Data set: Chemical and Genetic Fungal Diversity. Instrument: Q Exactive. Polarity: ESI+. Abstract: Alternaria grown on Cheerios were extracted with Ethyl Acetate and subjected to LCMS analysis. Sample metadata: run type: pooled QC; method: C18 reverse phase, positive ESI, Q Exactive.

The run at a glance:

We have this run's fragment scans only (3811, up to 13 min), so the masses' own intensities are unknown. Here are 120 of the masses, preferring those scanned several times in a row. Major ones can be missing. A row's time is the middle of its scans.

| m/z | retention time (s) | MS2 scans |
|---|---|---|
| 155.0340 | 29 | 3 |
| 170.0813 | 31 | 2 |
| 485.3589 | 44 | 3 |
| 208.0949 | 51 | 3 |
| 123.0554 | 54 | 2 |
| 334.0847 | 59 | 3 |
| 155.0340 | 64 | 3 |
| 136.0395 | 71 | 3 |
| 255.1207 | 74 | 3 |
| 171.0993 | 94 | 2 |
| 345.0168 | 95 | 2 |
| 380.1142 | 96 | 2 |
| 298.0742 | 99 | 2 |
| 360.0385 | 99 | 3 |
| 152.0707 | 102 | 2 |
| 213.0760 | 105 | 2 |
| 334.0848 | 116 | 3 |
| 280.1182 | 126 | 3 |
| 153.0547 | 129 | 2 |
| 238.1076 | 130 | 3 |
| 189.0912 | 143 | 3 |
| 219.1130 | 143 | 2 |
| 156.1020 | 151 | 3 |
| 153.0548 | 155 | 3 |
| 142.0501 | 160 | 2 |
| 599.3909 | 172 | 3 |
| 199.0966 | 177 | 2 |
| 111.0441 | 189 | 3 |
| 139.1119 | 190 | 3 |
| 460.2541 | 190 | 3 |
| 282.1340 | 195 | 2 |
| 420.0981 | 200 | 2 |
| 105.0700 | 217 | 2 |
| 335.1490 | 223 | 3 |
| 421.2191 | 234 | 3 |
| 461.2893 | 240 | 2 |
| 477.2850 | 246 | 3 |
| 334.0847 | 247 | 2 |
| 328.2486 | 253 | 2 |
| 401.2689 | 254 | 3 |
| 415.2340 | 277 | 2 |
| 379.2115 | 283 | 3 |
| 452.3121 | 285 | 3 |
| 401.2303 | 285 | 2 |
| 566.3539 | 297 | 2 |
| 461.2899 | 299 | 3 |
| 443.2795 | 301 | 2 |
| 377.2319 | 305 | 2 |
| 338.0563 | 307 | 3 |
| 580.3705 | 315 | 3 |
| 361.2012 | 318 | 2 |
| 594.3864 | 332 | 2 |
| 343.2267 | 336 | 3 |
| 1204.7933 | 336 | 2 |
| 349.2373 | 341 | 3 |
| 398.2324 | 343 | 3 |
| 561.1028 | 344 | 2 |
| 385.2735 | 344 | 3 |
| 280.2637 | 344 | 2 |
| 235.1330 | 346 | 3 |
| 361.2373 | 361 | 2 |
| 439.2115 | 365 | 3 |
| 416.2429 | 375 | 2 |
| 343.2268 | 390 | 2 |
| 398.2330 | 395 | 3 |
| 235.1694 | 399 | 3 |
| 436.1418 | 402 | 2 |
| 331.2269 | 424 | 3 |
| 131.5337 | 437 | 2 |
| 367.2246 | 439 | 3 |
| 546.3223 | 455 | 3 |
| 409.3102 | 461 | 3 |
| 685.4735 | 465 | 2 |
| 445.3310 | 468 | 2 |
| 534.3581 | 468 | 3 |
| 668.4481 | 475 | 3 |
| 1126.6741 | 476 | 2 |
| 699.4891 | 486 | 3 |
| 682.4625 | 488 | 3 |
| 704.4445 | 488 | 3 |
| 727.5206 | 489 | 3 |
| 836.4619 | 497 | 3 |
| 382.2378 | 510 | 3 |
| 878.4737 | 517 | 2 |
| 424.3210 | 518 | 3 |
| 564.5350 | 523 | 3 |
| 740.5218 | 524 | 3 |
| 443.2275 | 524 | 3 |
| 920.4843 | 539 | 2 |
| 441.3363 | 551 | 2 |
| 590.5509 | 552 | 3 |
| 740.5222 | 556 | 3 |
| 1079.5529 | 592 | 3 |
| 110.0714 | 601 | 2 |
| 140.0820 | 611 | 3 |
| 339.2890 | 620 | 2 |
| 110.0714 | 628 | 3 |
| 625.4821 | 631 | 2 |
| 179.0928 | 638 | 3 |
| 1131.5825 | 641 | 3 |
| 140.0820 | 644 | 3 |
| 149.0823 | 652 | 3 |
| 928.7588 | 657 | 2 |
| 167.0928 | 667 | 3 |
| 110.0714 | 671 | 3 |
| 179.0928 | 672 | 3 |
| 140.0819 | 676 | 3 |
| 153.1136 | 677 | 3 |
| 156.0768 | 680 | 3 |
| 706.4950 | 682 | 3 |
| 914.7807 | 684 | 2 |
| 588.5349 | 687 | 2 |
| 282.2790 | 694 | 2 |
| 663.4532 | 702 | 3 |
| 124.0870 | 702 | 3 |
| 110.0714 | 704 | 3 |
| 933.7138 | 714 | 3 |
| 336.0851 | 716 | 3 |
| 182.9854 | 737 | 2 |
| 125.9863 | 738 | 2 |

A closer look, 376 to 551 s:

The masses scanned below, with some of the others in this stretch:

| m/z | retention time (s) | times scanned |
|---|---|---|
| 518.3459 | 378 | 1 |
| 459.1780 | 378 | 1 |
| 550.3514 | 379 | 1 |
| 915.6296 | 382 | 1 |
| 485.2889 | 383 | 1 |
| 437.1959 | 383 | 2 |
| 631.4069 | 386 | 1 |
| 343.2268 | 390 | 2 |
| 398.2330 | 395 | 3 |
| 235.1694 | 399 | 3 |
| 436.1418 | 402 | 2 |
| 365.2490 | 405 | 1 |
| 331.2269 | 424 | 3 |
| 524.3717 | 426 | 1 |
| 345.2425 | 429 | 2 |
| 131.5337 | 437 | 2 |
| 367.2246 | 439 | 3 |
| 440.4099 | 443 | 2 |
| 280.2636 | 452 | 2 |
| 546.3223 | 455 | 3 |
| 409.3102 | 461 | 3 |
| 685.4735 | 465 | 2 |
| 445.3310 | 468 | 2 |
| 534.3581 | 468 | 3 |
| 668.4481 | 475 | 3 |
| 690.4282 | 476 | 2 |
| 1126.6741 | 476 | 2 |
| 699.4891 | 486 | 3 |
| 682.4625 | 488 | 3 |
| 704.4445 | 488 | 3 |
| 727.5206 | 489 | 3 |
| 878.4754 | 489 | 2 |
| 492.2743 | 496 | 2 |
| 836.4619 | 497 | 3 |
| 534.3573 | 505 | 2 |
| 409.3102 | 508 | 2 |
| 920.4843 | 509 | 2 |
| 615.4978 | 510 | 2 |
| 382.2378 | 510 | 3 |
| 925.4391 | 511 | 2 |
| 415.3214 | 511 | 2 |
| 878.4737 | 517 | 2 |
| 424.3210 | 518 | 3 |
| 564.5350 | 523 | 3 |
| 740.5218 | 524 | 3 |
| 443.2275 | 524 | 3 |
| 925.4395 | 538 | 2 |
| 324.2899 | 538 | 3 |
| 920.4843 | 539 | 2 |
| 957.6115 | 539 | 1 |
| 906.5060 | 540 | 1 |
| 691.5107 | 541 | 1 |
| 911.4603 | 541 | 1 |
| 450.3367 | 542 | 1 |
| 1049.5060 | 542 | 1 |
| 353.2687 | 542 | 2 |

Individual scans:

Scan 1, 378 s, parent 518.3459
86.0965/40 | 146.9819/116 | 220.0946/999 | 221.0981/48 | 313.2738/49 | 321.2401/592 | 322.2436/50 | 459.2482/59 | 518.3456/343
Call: Tentative composition C28H49NNaO6+. Estimated probability 0.63.
Peak formulas, by exact mass:
86.0965 C5H12N+
220.0946 C10H15NNaO3+
313.2738 C19H37O3+
321.2401 C18H34NaO3+
518.3456 C28H49NNaO6+ precursor

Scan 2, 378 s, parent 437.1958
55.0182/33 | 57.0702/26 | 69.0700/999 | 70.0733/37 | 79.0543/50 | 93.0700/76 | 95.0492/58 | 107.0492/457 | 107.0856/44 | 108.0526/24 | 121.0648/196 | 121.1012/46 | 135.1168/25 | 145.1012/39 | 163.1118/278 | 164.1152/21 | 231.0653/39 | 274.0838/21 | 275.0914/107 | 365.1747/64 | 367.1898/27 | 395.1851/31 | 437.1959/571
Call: Tentative composition C26H29O6+. Estimated probability 0.56.
Peak formulas, by exact mass:
69.0700 C5H9+
79.0543 C6H7+
93.0700 C7H9+
95.0492 C6H7O+
107.0492 C7H7O+
107.0856 C8H11+
121.0648 C8H9O+
121.1012 C9H13+
163.1118 C11H15O+
275.0914 C15H15O5+
365.1747 C23H25O4+
437.1959 C26H29O6+ precursor

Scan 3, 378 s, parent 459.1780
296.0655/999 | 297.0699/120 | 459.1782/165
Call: Likely formula C26H28O6 ([M+Na]+, ion C26H28NaO6+). Estimated probability 0.86.
Peak formulas, by exact mass:
296.0655 C15H13NaO5+•
459.1782 C26H28NaO6+ precursor

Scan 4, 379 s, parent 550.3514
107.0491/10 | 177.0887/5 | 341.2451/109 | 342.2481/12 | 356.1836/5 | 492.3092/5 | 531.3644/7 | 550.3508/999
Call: Likely formula C32H49NO5 ([M+Na]+, ion C32H49NNaO5+). This ion alone may not settle the call. Estimated probability 0.85.
Peak formulas, by exact mass:
107.0491 C7H7O+
177.0887 C9H14NaO2+
341.2451 C21H34NaO2+
356.1836 C19H27NNaO4+
492.3092 C29H43NNaO4+
550.3508 C32H49NNaO5+ precursor

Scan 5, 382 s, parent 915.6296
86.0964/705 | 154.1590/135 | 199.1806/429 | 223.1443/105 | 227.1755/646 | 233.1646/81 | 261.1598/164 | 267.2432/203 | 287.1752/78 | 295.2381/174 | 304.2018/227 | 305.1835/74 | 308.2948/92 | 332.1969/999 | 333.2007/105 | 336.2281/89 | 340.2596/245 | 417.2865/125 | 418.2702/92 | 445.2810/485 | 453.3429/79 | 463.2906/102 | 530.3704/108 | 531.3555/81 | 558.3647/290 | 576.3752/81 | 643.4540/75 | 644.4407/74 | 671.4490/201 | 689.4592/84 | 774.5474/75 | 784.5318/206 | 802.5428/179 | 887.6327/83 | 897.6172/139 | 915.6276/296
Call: Likely formula C48H82N8O9 ([M+H]+, ion C48H83N8O9+). Estimated probability 0.75.
Peak formulas, by exact mass:
86.0964 C5H12N+
154.1590 C10H20N+
199.1806 C11H23N2O+
223.1443 C12H19N2O2+
227.1755 C12H23N2O2+
233.1646 C14H21N2O+
261.1598 C15H21N2O2+
267.2432 C16H31N2O+
287.1752 C17H23N2O2+
295.2381 C17H31N2O2+
304.2018 C17H26N3O2+
305.1835 C13H21N8O+
308.2948 C20H38NO+
332.1969 C18H26N3O3+
336.2281 C18H30N3O3+
340.2596 C18H34N3O3+
531.3555 C29H47N4O5+
576.3752 C30H50N5O6+
671.4490 C36H59N6O6+
689.4592 C36H61N6O7+
774.5474 C41H72N7O7+
784.5318 C42H70N7O7+
802.5428 C42H72N7O8+
887.6327 C47H83N8O8+
897.6172 C48H81N8O8+
915.6276 C48H83N8O9+ precursor

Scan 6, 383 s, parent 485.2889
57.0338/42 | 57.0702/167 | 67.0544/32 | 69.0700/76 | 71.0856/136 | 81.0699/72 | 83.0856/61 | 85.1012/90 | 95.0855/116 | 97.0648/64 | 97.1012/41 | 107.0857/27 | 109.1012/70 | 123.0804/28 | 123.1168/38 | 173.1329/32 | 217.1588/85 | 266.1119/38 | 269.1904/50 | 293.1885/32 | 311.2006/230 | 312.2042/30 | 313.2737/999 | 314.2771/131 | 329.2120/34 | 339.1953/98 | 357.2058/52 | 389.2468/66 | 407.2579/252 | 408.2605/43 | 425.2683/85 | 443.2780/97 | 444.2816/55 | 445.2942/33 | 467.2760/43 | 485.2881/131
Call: A weak lead: LPG 16:0, C22H45O9P, [M+H]+. Estimated probability 0.52.
Peak formulas, by exact mass:
57.0338 C3H5O+
57.0702 C4H9+
69.0700 C5H9+
71.0856 C5H11+
81.0699 C6H9+
83.0856 C6H11+
85.1012 C6H13+
95.0855 C7H11+
97.0648 C6H9O+
97.1012 C7H13+
109.1012 C8H13+
217.1588 C15H21O+
313.2737 C19H37O3+
389.2468 C20H38O5P+
443.2780 C20H44O8P+
467.2760 C22H44O8P+
485.2881 C22H46O9P+ precursor

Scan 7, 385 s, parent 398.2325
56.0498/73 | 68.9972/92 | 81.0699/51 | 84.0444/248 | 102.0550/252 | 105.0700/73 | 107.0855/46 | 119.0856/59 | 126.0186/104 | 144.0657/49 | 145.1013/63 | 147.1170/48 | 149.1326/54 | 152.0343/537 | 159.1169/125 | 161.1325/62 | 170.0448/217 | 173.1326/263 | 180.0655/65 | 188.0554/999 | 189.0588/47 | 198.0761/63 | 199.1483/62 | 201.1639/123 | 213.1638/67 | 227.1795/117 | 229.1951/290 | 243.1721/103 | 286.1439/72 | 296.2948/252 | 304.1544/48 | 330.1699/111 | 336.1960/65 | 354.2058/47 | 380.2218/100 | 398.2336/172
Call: Likely formula C24H31NO4 ([M+H]+, ion C24H32NO4+). Estimated probability 0.94. Likely class: Pyrrolines.
Structure candidates for C24H31NO4 [M+H]+, most likely first:
Altercrasin E, CC=CC1C=C2C=CC3CC(C)CCC3C2(C)C(=O)C12C(=O)NC(C(C)O)C2=O 15%
CC=CC=CC1C=CC2CC(C)C=CC2C1(C)C(O)=C1C(=O)NC(C(C)O)C1=O (in silico) 10%
something else 75%
Peak formulas, by exact mass:
56.0498 C3H6N+
68.9972 C3HO2+
81.0699 C6H9+
84.0444 C4H6NO+
102.0550 C4H8NO2+
105.0700 C8H9+
107.0855 C8H11+
119.0856 C9H11+
126.0186 C5H4NO3+
144.0657 C6H10NO3+
145.1013 C11H13+
147.1170 C11H15+
149.1326 C11H17+
152.0343 C7H6NO3+
159.1169 C12H15+
161.1325 C12H17+
170.0448 C7H8NO4+
173.1326 C13H17+
180.0655 C9H10NO3+
198.0761 C9H12NO4+
199.1483 C15H19+
201.1639 C15H21+
213.1638 C16H21+
227.1795 C17H23+
229.1951 C17H25+
286.1439 C17H20NO3+
304.1544 C17H22NO4+
330.1699 C19H24NO4+
336.1960 C22H26NO2+
354.2058 C22H28NO3+
380.2218 C24H30NO3+
398.2336 C24H32NO4+ precursor

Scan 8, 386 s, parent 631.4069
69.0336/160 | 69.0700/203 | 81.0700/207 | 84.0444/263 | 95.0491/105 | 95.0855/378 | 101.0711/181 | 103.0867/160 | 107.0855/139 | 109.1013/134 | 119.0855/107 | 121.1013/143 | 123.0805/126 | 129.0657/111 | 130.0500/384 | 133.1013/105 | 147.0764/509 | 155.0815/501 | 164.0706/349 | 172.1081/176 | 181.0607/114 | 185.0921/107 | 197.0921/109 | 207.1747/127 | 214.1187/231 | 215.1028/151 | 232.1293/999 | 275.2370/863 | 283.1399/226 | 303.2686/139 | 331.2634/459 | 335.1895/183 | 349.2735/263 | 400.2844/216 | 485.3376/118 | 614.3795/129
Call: Likely formula C34H54N4O7 ([M+H]+, ion C34H55N4O7+). Estimated probability 0.95.
Structure candidates for C34H54N4O7 [M+H]+, most likely first:
C=C1NC(=O)C(C)C(CCC(C)C(=O)C=CC(C)=CCCC(C)CCCC)OC(=O)C(CCC(N)=O)NC(=O)C(C)CNC1=O (in silico) 13%
something else 87%
Peak formulas, by exact mass:
69.0336 C4H5O+
69.0700 C5H9+
81.0700 C6H9+
84.0444 C4H6NO+
95.0491 C6H7O+
95.0855 C7H11+
101.0711 C4H9N2O+
103.0867 C4H11N2O+
107.0855 C8H11+
109.1013 C8H13+
119.0855 C9H11+
121.1013 C9H13+
123.0805 C8H11O+
129.0657 C5H9N2O2+
130.0500 C5H8NO3+
133.1013 C10H13+
147.0764 C5H11N2O3+
155.0815 C7H11N2O2+
164.0706 C9H10NO2+
172.1081 C7H14N3O2+
181.0607 C8H9N2O3+
185.0921 C8H13N2O3+
197.0921 C9H13N2O3+
207.1747 C14H23O+
214.1187 C9H16N3O3+
215.1028 C9H15N2O4+
232.1293 C9H18N3O4+
275.2370 C19H31O+
283.1399 C12H19N4O4+
303.2686 C21H35O+
331.2634 C22H35O2+
349.2735 C22H37O3+
400.2844 C25H38NO3+
485.3376 C29H45N2O4+
614.3795 C34H52N3O7+

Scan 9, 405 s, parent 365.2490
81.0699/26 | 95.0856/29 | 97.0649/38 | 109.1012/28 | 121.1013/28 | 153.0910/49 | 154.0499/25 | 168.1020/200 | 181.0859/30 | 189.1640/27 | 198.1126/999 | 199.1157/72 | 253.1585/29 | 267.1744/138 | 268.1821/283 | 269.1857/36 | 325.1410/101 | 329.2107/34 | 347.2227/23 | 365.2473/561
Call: Tentative composition C25H33O2+. This scan alone may not settle the call.

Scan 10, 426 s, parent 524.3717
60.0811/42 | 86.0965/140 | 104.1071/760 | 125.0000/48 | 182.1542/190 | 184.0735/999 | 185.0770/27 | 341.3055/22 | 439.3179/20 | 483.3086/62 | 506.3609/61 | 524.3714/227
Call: Level 3: LPC 18:0 | C26H54NO7P | [M+H]+.
Peak formulas, by exact mass:
60.0811 C3H10N+
86.0965 C5H12N+
104.1071 C5H14NO+
125.0000 C2H6O4P+
182.1542 C11H20NO+
184.0735 C5H15NO4P+
506.3609 C26H53NO6P+
524.3714 C26H55NO7P+ precursor

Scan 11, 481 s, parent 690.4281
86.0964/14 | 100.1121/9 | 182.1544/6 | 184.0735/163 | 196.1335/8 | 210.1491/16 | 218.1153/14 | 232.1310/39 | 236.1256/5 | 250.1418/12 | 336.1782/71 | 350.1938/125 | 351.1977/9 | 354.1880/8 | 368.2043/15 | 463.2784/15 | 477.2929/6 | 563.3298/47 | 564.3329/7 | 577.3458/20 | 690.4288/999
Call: Formula only (level 4): C35H61N3O9, [M+Na]+.
Peak formulas, by exact mass:
86.0964 C5H12N+
100.1121 C6H14N+
196.1335 C11H18NO2+
210.1491 C12H20NO2+
218.1153 C11H17NNaO2+
232.1310 C12H19NNaO2+
250.1418 C12H21NNaO3+
336.1782 C16H27NNaO5+
350.1938 C17H29NNaO5+
463.2784 C23H40N2NaO6+
563.3298 C28H48N2NaO8+
577.3458 C29H50N2NaO8+
690.4288 C35H61N3NaO9+ precursor

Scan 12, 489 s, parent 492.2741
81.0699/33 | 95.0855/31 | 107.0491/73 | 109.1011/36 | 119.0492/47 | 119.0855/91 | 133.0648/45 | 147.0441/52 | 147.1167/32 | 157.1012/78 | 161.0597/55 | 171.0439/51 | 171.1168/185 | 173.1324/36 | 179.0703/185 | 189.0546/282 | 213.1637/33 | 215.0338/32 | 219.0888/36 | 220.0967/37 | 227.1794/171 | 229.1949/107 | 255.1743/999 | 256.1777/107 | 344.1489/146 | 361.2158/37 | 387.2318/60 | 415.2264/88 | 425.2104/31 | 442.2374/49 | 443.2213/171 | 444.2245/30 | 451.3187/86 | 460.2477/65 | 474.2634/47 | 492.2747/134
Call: Tentative composition C30H38NO5+. Estimated probability 0.59.
Peak formulas, by exact mass:
107.0491 C7H7O+
119.0492 C8H7O+
119.0855 C9H11+
133.0648 C9H9O+
147.0441 C9H7O2+
157.1012 C12H13+
161.0597 C10H9O2+
171.0439 C11H7O2+
171.1168 C13H15+
179.0703 C10H11O3+
189.0546 C11H9O3+
227.1794 C17H23+
229.1949 C17H25+
255.1743 C18H23O+
344.1489 C19H22NO5+
387.2318 C27H31O2+
415.2264 C28H31O3+
442.2374 C29H32NO3+
443.2213 C29H31O4+
460.2477 C29H34NO4+
474.2634 C30H36NO4+
492.2747 C30H38NO5+ precursor

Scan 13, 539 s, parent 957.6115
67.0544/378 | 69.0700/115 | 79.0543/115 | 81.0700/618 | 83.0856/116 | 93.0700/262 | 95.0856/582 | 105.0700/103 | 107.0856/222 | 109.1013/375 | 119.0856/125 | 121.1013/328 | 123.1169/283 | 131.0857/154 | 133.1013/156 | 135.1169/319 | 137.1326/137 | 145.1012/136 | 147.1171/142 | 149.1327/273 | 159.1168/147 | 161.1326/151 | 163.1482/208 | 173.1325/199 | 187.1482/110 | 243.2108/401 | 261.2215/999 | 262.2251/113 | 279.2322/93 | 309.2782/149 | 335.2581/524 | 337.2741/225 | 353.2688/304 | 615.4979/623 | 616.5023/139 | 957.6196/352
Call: Fragments with one fitting formula: 173.1325 C13H17+, 163.1482 C12H19+, 161.1326 C12H17+, 159.1168 C12H15+, 149.1327 C11H17+, 147.1171 C11H15+, 145.1012 C11H13+, 137.1326 C10H17+, 135.1169 C10H15+, 133.1013 C10H13+, 131.0857 C10H11+, 123.1169 C9H15+, 121.1013 C9H13+, 119.0856 C9H11+, 109.1013 C8H13+, 107.0856 C8H11+, 105.0700 C8H9+, 95.0856 C7H11+, 93.0700 C7H9+, 83.0856 C6H11+, 81.0700 C6H9+, 79.0543 C6H7+, 69.0700 C5H9+, 67.0544 C5H7+. No formula scored well. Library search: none.

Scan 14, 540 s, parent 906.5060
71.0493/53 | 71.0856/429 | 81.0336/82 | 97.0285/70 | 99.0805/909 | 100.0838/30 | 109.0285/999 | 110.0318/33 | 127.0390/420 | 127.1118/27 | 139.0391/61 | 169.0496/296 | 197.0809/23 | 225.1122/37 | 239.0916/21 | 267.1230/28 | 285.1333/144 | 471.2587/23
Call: Tentative composition C44H76NO18+. Estimated probability 0.69.
Peak formulas, by exact mass:
71.0493 C4H7O+
71.0856 C5H11+
81.0336 C5H5O+
97.0285 C5H5O2+
99.0805 C6H11O+
109.0285 C6H5O2+
127.0390 C6H7O3+
139.0391 C7H7O3+
169.0496 C8H9O4+
285.1333 C14H21O6+

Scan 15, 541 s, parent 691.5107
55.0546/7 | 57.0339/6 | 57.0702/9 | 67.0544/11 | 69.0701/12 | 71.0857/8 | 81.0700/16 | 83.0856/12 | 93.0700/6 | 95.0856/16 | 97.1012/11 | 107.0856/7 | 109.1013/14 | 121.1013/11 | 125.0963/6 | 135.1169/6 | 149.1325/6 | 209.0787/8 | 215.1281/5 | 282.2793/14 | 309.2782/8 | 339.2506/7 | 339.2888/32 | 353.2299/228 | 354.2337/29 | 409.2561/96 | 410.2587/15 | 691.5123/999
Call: Fragments with one fitting formula: 109.1013 C8H13+, 95.0856 C7H11+, 83.0856 C6H11+, 81.0700 C6H9+, 69.0701 C5H9+. No formula scored well. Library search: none.

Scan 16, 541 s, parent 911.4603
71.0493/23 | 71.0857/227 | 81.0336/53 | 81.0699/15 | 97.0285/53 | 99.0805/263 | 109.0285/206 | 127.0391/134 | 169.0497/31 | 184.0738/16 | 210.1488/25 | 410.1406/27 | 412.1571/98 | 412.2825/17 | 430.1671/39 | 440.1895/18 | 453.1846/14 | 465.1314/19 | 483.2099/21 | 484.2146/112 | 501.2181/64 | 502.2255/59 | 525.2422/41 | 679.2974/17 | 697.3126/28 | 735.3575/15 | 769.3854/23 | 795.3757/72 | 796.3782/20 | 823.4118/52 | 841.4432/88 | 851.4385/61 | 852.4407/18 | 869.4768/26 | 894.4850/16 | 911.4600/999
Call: Likely formula C44H72O18 ([M+Na]+, ion C44H72NaO18+). This scan alone may not settle the call. Estimated probability 0.76.
Peak formulas, by exact mass:
71.0493 C4H7O+
71.0857 C5H11+
81.0336 C5H5O+
81.0699 C6H9+
97.0285 C5H5O2+
99.0805 C6H11O+
109.0285 C6H5O2+
127.0391 C6H7O3+
169.0497 C8H9O4+
453.1846 C33H25O2+
735.3575 C36H56NaO14+
795.3757 C38H60NaO16+
851.4385 C42H68NaO16+
911.4600 C44H72NaO18+ precursor

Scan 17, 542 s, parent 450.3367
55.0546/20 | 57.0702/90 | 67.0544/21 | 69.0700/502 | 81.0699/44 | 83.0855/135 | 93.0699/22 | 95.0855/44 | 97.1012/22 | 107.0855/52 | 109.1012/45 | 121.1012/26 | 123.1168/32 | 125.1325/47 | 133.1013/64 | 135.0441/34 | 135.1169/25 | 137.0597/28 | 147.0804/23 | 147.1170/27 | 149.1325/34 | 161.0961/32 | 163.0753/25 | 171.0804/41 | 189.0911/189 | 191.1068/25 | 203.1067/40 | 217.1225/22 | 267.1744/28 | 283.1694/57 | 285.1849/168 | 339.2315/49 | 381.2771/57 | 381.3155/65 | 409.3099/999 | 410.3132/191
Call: Tentative composition C30H44NO2+. This ion alone may not settle the call. Estimated probability 0.53.
Peak formulas, by exact mass:
57.0702 C4H9+
69.0700 C5H9+
81.0699 C6H9+
83.0855 C6H11+
95.0855 C7H11+
107.0855 C8H11+
109.1012 C8H13+
125.1325 C9H17+
133.1013 C10H13+
171.0804 C12H11O+
189.0911 C12H13O2+
203.1067 C13H15O2+
283.1694 C19H23O2+
285.1849 C19H25O2+
339.2315 C23H31O2+
381.3155 C27H41O+
409.3099 C28H41O2+

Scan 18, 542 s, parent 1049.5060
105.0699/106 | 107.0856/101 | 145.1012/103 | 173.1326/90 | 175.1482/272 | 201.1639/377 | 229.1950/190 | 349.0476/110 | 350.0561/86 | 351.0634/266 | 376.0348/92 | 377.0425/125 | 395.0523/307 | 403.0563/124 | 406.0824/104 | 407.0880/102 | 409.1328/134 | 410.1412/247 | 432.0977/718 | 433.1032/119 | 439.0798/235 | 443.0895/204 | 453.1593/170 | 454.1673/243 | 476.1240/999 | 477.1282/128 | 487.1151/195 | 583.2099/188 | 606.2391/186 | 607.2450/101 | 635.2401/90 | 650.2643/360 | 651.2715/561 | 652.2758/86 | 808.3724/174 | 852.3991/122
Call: Fragments with one fitting formula: 173.1326 C13H17+, 145.1012 C11H13+, 107.0856 C8H11+, 105.0699 C8H9+. No formula scored well. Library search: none.

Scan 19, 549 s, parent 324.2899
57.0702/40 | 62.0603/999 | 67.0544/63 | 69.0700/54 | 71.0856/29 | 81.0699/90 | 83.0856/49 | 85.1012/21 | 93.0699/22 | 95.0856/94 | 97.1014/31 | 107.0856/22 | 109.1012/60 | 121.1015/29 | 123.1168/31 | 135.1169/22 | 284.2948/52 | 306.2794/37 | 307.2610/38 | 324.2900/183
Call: Lipid NAE 18:2 (C20H37NO2, [M+H]+); chains and positions are not fixed. Estimated probability 0.97.
Peak formulas, by exact mass:
57.0702 C4H9+
62.0603 C2H8NO+
67.0544 C5H7+
69.0700 C5H9+
81.0699 C6H9+
83.0856 C6H11+
95.0856 C7H11+
109.1012 C8H13+
324.2900 C20H38NO2+ precursor

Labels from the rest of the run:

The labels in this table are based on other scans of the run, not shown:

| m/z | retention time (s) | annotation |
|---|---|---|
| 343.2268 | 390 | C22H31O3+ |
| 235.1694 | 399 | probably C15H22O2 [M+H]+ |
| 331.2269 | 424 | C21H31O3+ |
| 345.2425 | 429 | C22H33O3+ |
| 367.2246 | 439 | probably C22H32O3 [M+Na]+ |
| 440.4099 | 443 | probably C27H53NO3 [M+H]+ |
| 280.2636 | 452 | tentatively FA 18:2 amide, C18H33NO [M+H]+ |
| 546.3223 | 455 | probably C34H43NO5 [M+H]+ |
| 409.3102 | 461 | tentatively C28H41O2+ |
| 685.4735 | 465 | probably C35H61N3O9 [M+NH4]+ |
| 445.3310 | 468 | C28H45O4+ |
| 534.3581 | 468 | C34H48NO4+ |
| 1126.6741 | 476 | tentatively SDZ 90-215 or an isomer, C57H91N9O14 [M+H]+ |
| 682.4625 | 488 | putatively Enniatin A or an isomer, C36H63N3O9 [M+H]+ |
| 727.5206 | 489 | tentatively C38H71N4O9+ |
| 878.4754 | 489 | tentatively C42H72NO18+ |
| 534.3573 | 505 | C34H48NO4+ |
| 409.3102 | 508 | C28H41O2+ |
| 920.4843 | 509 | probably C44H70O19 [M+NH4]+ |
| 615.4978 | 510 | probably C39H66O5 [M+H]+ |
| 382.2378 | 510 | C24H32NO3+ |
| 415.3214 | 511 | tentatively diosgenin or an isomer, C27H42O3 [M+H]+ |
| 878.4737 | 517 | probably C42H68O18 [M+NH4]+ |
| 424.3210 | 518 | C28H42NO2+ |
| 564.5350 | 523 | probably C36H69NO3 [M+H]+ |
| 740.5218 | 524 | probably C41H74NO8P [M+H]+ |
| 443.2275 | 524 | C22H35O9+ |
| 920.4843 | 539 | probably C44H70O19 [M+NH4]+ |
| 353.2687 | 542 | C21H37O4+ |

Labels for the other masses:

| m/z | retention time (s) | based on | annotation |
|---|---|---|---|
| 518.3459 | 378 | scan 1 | tentatively C28H49NNaO6+ |
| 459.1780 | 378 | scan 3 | probably C26H28O6 [M+Na]+ |
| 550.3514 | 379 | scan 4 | probably C32H49NO5 [M+Na]+ |
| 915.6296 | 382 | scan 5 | probably C48H82N8O9 [M+H]+ |
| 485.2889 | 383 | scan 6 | tentatively LPG 16:0, C22H45O9P [M+H]+ |
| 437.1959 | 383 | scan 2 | tentatively C26H29O6+ |
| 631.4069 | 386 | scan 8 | probably C34H54N4O7 [M+H]+ |
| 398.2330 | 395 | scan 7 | probably C24H31NO4 [M+H]+ |
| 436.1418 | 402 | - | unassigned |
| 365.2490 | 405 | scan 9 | tentatively C25H33O2+ |
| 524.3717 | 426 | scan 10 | LPC 18:0, C26H54NO7P [M+H]+ |
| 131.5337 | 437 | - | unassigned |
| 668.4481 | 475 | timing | probably [M+H]+ of the molecule that gives 690.4282 (C35H61N3O9) |
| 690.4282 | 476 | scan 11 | probably C35H61N3O9 [M+Na]+ |
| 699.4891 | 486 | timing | probably [M+NH4]+ of the molecule that gives 682.4625 (putatively Enniatin A or an isomer) |
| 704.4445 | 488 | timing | probably [M+Na]+ of the molecule that gives 682.4625 (putatively Enniatin A or an isomer) |
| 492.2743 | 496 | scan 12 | tentatively C30H38NO5+ |
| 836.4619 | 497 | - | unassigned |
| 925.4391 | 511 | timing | probably [M+Na]+ of the molecule that gives 920.4843 (C44H70O19) |
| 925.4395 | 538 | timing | probably [M+Na]+ of the molecule that gives 920.4843 (C44H70O19) |
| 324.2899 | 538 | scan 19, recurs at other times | NAE 18:2, C20H37NO2 [M+H]+ (perhaps background, or a peak's tail) |
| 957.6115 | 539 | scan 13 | unassigned |
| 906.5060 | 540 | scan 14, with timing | probably [M+NH4]+ of the molecule that gives 911.4603 (C44H72O18) |
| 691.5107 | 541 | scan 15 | unassigned |
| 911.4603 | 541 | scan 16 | probably C44H72O18 [M+Na]+ |
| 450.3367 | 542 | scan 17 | tentatively C30H44NO2+ |
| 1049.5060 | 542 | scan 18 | unassigned |

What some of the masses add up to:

- At 476 s, 2 masses probably come from one molecule, C35H61N3O9: 690.4282 [M+Na]+ and 668.4481 [M+H]+.
- At 488 s, 3 masses probably come from one molecule, putatively Enniatin A or an isomer (C36H63N3O9): 682.4625 [M+H]+, 704.4445 [M+Na]+ and 699.4891 [M+NH4]+.
- At 509 s, 2 masses probably come from one molecule, C44H70O19: 920.4843 [M+NH4]+ and 925.4391 [M+Na]+.
- At 539 s, 2 masses probably come from one molecule, C44H70O19: 920.4843 [M+NH4]+ and 925.4395 [M+Na]+.
- At 541 s, 2 masses probably come from one molecule, C44H72O18: 911.4603 [M+Na]+ and 906.5060 [M+NH4]+.